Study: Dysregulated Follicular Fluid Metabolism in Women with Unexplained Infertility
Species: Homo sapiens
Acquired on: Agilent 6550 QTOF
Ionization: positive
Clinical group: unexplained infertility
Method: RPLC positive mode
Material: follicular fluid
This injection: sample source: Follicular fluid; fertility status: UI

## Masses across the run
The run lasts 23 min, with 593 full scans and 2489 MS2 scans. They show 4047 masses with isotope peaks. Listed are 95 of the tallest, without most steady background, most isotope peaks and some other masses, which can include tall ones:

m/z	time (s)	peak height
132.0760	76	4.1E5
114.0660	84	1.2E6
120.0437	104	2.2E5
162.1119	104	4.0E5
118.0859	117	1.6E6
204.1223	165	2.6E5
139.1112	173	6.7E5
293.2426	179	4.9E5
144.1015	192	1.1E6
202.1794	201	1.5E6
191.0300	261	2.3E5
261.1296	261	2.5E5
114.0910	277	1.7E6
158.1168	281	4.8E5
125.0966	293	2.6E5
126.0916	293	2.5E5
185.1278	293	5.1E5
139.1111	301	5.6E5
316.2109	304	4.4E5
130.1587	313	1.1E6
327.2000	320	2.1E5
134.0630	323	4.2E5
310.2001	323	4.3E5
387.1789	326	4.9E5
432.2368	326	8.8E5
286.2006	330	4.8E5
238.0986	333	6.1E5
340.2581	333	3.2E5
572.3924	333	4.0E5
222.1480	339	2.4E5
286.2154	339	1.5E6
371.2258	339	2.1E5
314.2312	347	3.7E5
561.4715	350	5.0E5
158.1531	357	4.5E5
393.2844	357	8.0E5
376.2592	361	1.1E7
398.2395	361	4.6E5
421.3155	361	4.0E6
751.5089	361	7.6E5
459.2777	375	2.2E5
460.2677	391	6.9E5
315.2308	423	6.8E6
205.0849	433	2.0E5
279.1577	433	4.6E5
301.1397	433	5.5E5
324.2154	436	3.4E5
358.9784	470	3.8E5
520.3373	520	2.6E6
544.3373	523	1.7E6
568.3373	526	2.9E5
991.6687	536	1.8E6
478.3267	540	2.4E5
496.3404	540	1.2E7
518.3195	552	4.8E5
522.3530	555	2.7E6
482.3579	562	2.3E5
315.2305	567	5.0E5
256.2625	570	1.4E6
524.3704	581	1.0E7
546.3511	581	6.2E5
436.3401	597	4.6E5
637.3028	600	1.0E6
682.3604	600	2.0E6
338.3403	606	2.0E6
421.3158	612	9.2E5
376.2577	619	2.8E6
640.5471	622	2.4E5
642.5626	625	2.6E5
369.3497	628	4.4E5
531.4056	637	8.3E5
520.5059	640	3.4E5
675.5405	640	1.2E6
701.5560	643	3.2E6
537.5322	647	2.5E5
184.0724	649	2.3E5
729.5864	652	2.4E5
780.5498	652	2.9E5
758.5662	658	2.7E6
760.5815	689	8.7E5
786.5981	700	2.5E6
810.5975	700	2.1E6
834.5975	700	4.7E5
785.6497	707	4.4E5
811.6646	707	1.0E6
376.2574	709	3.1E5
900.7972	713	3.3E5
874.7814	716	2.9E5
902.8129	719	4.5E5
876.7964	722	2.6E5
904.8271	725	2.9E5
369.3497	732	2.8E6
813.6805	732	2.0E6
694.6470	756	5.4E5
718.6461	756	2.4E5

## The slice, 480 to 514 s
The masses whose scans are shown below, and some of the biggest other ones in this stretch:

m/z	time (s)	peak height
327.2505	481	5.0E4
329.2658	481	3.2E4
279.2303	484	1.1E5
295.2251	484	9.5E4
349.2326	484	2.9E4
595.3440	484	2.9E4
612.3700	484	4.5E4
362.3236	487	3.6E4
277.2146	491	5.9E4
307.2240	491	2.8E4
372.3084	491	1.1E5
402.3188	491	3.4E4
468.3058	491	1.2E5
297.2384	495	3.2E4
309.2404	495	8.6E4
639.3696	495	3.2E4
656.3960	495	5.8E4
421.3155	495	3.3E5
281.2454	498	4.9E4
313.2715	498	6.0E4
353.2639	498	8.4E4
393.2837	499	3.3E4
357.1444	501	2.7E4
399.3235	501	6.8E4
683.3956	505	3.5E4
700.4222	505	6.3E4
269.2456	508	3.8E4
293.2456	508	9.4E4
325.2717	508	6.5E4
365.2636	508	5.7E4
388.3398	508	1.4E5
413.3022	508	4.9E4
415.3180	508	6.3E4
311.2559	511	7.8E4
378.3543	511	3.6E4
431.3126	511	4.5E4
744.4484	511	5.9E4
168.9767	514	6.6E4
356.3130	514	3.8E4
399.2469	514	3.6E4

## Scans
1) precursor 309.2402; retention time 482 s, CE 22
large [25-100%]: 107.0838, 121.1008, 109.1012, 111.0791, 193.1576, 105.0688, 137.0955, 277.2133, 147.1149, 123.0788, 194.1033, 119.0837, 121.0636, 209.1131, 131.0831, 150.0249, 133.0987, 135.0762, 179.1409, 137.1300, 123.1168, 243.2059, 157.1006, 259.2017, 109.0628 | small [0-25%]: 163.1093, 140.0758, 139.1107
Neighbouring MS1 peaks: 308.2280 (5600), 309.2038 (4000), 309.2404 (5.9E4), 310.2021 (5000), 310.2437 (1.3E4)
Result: Ion formula probably C19H33O3+. This scan alone may not settle the call. Some main peaks are unassigned, so the spectrum may be mixed.

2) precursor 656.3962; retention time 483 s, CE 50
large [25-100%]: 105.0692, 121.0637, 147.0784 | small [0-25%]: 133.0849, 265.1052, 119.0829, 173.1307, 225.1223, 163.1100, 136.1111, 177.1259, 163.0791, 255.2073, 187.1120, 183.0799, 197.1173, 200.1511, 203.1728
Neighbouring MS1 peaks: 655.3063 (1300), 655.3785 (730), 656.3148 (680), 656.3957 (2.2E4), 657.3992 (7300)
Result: Small ions: 173.1307 C13H17+, 136.1111 C9H14N+, 105.0692 C8H9+.

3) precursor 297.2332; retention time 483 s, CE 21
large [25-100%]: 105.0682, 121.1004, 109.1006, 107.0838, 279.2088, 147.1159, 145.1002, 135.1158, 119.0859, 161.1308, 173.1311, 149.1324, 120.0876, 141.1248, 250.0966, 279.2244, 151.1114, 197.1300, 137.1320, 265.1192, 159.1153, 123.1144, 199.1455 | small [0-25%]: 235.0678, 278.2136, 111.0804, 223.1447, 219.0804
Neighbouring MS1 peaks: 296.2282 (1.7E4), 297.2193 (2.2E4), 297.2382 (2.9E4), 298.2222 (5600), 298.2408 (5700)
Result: Small ions: 147.1159 C11H15+, 145.1002 C11H13+, 137.1320 C10H17+, 135.1158 C10H15+, 121.1004 C9H13+, 109.1006 C8H13+.

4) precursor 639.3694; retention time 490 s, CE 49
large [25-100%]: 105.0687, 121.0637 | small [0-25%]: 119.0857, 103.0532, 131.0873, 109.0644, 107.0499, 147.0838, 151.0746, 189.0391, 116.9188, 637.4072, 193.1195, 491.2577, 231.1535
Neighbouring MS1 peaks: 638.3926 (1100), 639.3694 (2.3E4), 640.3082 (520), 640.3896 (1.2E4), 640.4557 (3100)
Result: Small ions: 109.0644 C7H9O+, 105.0687 C8H9+, 103.0532 C8H7+.

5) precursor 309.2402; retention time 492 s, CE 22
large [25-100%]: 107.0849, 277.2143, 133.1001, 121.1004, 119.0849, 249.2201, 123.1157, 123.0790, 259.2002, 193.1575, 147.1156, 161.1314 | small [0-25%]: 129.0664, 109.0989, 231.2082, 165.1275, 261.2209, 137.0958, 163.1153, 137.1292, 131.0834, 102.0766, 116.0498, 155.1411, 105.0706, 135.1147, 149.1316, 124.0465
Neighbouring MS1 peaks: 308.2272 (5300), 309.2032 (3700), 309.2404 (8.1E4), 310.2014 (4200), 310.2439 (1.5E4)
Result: Ion formula probably C19H33O3+. Estimated probability 0.84.
Peaks: 277.2143: C18H29O2+ (loss of CH4O) | 261.2209: C18H29O+ (loss of CH4O2) | 249.2201: C17H29O+ (loss of C2H4O2) | 231.2082: C17H27+ (loss of C2H6O3) | 193.1575: C13H21O+ | 161.1314: C12H17+ | 149.1316: C11H17+ | 147.1156: C11H15+ | 137.0958: C9H13O+ | 133.1001: C10H13+ | 123.1157: C9H15+ | 123.0790: C8H11O+ | 121.1004: C9H13+ | 119.0849: C9H11+ | 107.0849: C8H11+

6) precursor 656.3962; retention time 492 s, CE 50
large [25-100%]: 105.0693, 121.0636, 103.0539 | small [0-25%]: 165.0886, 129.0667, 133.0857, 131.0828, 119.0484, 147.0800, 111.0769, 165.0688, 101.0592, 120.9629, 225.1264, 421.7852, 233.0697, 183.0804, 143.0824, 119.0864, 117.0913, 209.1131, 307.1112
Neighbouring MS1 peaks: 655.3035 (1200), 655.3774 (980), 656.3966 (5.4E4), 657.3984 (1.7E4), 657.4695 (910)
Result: Small ions: 133.0857 C6H13O3+, 105.0693 C8H9+, 103.0539 C8H7+, 101.0592 C5H9O2+.

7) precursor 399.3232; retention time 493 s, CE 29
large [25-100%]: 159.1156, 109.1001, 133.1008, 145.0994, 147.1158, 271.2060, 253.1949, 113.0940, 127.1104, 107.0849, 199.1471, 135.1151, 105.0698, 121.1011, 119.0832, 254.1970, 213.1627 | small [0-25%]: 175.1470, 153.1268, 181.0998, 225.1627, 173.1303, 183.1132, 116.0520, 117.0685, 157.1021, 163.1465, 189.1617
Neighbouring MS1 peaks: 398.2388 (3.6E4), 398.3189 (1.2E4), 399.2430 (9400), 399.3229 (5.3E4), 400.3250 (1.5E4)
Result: Ion formula C27H43O2+; adduct and structure open. Estimated probability 0.99.
Peaks: 225.1627: C17H21+ | 213.1627: C16H21+ | 199.1471: C15H19+ | 189.1617: C14H21+ | 181.0998: C14H13+ | 175.1470: C13H19+ | 163.1465: C12H19+ | 159.1156: C12H15+ | 153.1268: C10H17O+ | 147.1158: C11H15+ | 145.0994: C11H13+ | 135.1151: C10H15+ | 133.1008: C10H13+ | 127.1104: C8H15O+ | 121.1011: C9H13+ | 117.0685: C9H9+ | 109.1001: C8H13+ | 107.0849: C8H11+ | 105.0698: C8H9+

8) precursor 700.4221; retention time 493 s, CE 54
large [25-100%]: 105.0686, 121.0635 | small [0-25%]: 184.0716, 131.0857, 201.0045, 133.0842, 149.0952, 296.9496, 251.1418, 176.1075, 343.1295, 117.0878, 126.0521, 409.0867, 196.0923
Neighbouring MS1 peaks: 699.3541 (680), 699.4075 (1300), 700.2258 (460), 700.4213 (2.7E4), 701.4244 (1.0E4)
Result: Small ions: 149.0952 C10H13O+, 105.0686 C8H9+.

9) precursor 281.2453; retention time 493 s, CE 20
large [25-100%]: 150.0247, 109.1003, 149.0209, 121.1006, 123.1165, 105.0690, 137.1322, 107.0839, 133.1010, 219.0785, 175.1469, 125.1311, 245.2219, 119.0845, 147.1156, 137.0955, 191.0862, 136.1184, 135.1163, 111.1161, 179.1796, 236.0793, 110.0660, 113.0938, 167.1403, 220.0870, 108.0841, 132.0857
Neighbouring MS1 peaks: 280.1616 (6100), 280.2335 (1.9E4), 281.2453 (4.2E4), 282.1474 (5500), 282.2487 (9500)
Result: Ion formula probably C18H33O2+. This spectrum alone may not be enough to confirm it.

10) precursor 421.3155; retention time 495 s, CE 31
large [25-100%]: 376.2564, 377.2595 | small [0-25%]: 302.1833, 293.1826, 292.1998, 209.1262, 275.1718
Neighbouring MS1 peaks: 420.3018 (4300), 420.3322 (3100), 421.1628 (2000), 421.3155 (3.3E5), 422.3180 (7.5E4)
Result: Losses from the precursor: C2H7N to 376.2564. Tentative formulas, best first: C23H41N4O3+ 0.19.

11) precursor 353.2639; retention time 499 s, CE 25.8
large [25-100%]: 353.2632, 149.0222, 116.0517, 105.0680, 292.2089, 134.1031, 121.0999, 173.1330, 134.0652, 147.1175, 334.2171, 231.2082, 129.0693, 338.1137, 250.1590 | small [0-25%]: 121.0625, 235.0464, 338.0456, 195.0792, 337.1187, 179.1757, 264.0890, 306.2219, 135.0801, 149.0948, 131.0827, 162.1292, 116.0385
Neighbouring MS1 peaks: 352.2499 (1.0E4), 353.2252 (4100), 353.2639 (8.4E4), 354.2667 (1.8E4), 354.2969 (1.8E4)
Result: Small ions: 135.0801 C9H11O+, 129.0693 C10H9+, 121.0999 C9H13+.

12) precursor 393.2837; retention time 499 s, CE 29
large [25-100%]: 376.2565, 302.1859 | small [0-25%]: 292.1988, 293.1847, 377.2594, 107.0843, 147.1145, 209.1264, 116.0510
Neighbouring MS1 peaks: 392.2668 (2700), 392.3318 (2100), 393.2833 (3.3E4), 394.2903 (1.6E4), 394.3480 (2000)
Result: C21H37N4O3+; most likely C21H33N3O3 as [M+NH4]+. No structure assigned. Estimated probability 0.86. Likely class: Benzene and substituted derivatives.
Ranked candidates for C21H33N3O3 [M+NH4]+: CC(C)(C)C(=O)Nc1cc(NC(=O)C(C)(C)C)cc(NC(=O)C(C)(C)C)c1, p=0.52 | N-[3,5-bis(2-methylbutanoylamino)phenyl]-2-methylbutanamide, CCC(C)C(=O)Nc1cc(NC(=O)C(C)CC)cc(NC(=O)C(C)CC)c1, p=0.05 | other, p=0.43
Peaks: 376.2565: C21H34N3O3+ (loss of NH3) | 302.1859: C19H26O3+• | 293.1847: C16H25N2O3+ | 292.1988: C16H26N3O2+ | 209.1264: C11H17N2O2+ | 107.0843: C8H11+

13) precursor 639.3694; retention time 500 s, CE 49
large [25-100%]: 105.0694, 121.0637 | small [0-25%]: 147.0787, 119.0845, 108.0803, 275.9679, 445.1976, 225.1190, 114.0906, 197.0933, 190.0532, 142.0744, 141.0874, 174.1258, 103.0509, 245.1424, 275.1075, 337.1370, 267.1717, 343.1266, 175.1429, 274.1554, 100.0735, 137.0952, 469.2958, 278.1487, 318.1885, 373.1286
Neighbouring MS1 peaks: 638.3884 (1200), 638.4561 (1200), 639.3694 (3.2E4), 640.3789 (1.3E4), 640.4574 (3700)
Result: Small ions: 137.0952 C9H13O+, 119.0845 C9H11+, 114.0906 C6H12NO+, 108.0803 C7H10N+, 105.0694 C8H9+.

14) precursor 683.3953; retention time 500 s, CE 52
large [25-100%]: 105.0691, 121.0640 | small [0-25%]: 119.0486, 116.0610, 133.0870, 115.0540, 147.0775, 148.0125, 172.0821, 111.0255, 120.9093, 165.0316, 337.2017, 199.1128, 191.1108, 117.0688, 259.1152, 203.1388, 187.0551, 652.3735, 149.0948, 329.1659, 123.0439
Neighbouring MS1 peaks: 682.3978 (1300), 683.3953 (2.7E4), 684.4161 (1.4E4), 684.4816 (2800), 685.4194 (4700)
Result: Small ions: 121.0640 C8H9O+, 115.0540 C9H7+, 105.0691 C8H9+.

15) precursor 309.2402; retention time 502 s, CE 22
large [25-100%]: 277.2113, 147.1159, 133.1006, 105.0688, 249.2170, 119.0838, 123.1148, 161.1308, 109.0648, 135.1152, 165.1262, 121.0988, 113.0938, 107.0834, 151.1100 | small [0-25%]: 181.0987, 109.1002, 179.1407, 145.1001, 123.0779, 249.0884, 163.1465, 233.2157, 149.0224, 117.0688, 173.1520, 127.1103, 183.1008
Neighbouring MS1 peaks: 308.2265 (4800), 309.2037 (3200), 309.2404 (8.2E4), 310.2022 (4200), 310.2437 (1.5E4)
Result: Ion formula probably C19H33O3+. This scan alone may not settle the call.

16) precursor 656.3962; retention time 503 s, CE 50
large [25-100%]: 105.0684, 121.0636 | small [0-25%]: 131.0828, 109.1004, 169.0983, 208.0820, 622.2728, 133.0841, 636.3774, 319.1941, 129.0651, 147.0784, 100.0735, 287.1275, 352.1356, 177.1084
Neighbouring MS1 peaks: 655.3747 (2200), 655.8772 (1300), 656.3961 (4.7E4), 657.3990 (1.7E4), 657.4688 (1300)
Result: Small ions: 129.0651 C5H9N2O2+, 109.1004 C8H13+.

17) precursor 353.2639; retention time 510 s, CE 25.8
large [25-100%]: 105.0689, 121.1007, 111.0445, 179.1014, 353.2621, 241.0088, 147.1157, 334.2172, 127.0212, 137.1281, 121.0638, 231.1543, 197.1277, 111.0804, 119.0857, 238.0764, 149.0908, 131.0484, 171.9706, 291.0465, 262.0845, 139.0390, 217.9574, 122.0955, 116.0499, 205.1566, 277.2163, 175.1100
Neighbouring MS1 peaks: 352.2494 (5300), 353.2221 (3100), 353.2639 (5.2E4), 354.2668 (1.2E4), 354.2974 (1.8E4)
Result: Small ions: 149.0908 C5H13N2O3+, 147.1157 C11H15+, 122.0955 C8H12N+, 121.1007 C9H13+, 111.0804 C7H11O+, 105.0689 C8H9+.

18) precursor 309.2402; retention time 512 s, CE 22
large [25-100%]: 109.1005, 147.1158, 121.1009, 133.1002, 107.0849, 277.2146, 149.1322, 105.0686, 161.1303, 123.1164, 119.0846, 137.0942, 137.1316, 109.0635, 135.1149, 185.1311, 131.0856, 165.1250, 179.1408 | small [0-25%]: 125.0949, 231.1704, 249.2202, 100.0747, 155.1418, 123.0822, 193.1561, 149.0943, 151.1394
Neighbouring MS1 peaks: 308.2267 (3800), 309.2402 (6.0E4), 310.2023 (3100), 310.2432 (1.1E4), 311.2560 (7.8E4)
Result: Ion formula probably C19H33O3+. Estimated probability 0.83.
Peaks: 277.2146: C18H29O2+ (loss of CH4O) | 249.2202: C17H29O+ (loss of C2H4O2) | 155.1418: C10H19O+ | 149.1322: C11H17+ | 149.0943: C10H13O+ | 147.1158: C11H15+ | 137.1316: C10H17+ | 133.1002: C10H13+ | 131.0856: C10H11+ | 125.0949: C8H13O+ | 123.1164: C9H15+ | 121.1009: C9H13+ | 119.0846: C9H11+ | 109.1005: C8H13+ | 109.0635: C7H9O+ | 107.0849: C8H11+ | 105.0686: C8H9+

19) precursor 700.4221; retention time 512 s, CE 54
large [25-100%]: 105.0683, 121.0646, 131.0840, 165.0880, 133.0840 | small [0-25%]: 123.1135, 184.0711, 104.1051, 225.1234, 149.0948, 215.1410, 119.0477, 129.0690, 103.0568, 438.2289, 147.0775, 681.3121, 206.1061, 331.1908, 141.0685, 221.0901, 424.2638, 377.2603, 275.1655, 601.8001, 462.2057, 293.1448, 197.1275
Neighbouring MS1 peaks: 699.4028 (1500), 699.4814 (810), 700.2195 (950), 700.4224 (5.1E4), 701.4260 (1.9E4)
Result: Small ions: 141.0685 C11H9+, 131.0840 C10H11+, 129.0690 C10H9+, 121.0646 C8H9O+.

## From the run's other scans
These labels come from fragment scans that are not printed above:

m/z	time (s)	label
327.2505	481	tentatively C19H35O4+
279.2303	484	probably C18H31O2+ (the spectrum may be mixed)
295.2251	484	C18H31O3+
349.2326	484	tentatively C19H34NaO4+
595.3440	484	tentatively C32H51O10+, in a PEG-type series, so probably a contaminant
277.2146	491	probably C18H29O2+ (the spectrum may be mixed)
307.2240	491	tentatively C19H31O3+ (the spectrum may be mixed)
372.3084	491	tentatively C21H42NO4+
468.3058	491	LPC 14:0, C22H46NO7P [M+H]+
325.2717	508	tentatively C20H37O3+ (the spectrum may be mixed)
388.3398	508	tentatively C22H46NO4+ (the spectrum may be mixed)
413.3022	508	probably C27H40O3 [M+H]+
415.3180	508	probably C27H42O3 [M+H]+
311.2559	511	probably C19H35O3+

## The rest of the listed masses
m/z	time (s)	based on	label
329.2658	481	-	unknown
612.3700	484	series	likely an ethoxylated polymer, in a series with steps of C2H4O
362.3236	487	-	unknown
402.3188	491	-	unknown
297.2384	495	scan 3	unknown
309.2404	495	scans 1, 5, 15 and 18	tentatively C19H33O3+ (the spectrum may be mixed)
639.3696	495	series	likely an ethoxylated polymer, in a series with steps of C2H4O
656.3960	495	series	likely an ethoxylated polymer, in a series with steps of C2H4O
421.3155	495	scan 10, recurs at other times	unknown (perhaps background, or a peak's tail)
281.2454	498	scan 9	tentatively C18H33O2+
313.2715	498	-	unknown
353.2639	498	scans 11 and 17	unknown
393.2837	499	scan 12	probably C21H33N3O3 [M+NH4]+
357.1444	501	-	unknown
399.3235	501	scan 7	C27H43O2+
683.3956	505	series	likely an ethoxylated polymer, in a series with steps of C2H4O
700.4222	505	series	likely an ethoxylated polymer, in a series with steps of C2H4O
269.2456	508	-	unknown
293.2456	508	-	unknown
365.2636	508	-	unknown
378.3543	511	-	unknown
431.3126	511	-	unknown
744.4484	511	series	likely an ethoxylated polymer, in a series with steps of C2H4O
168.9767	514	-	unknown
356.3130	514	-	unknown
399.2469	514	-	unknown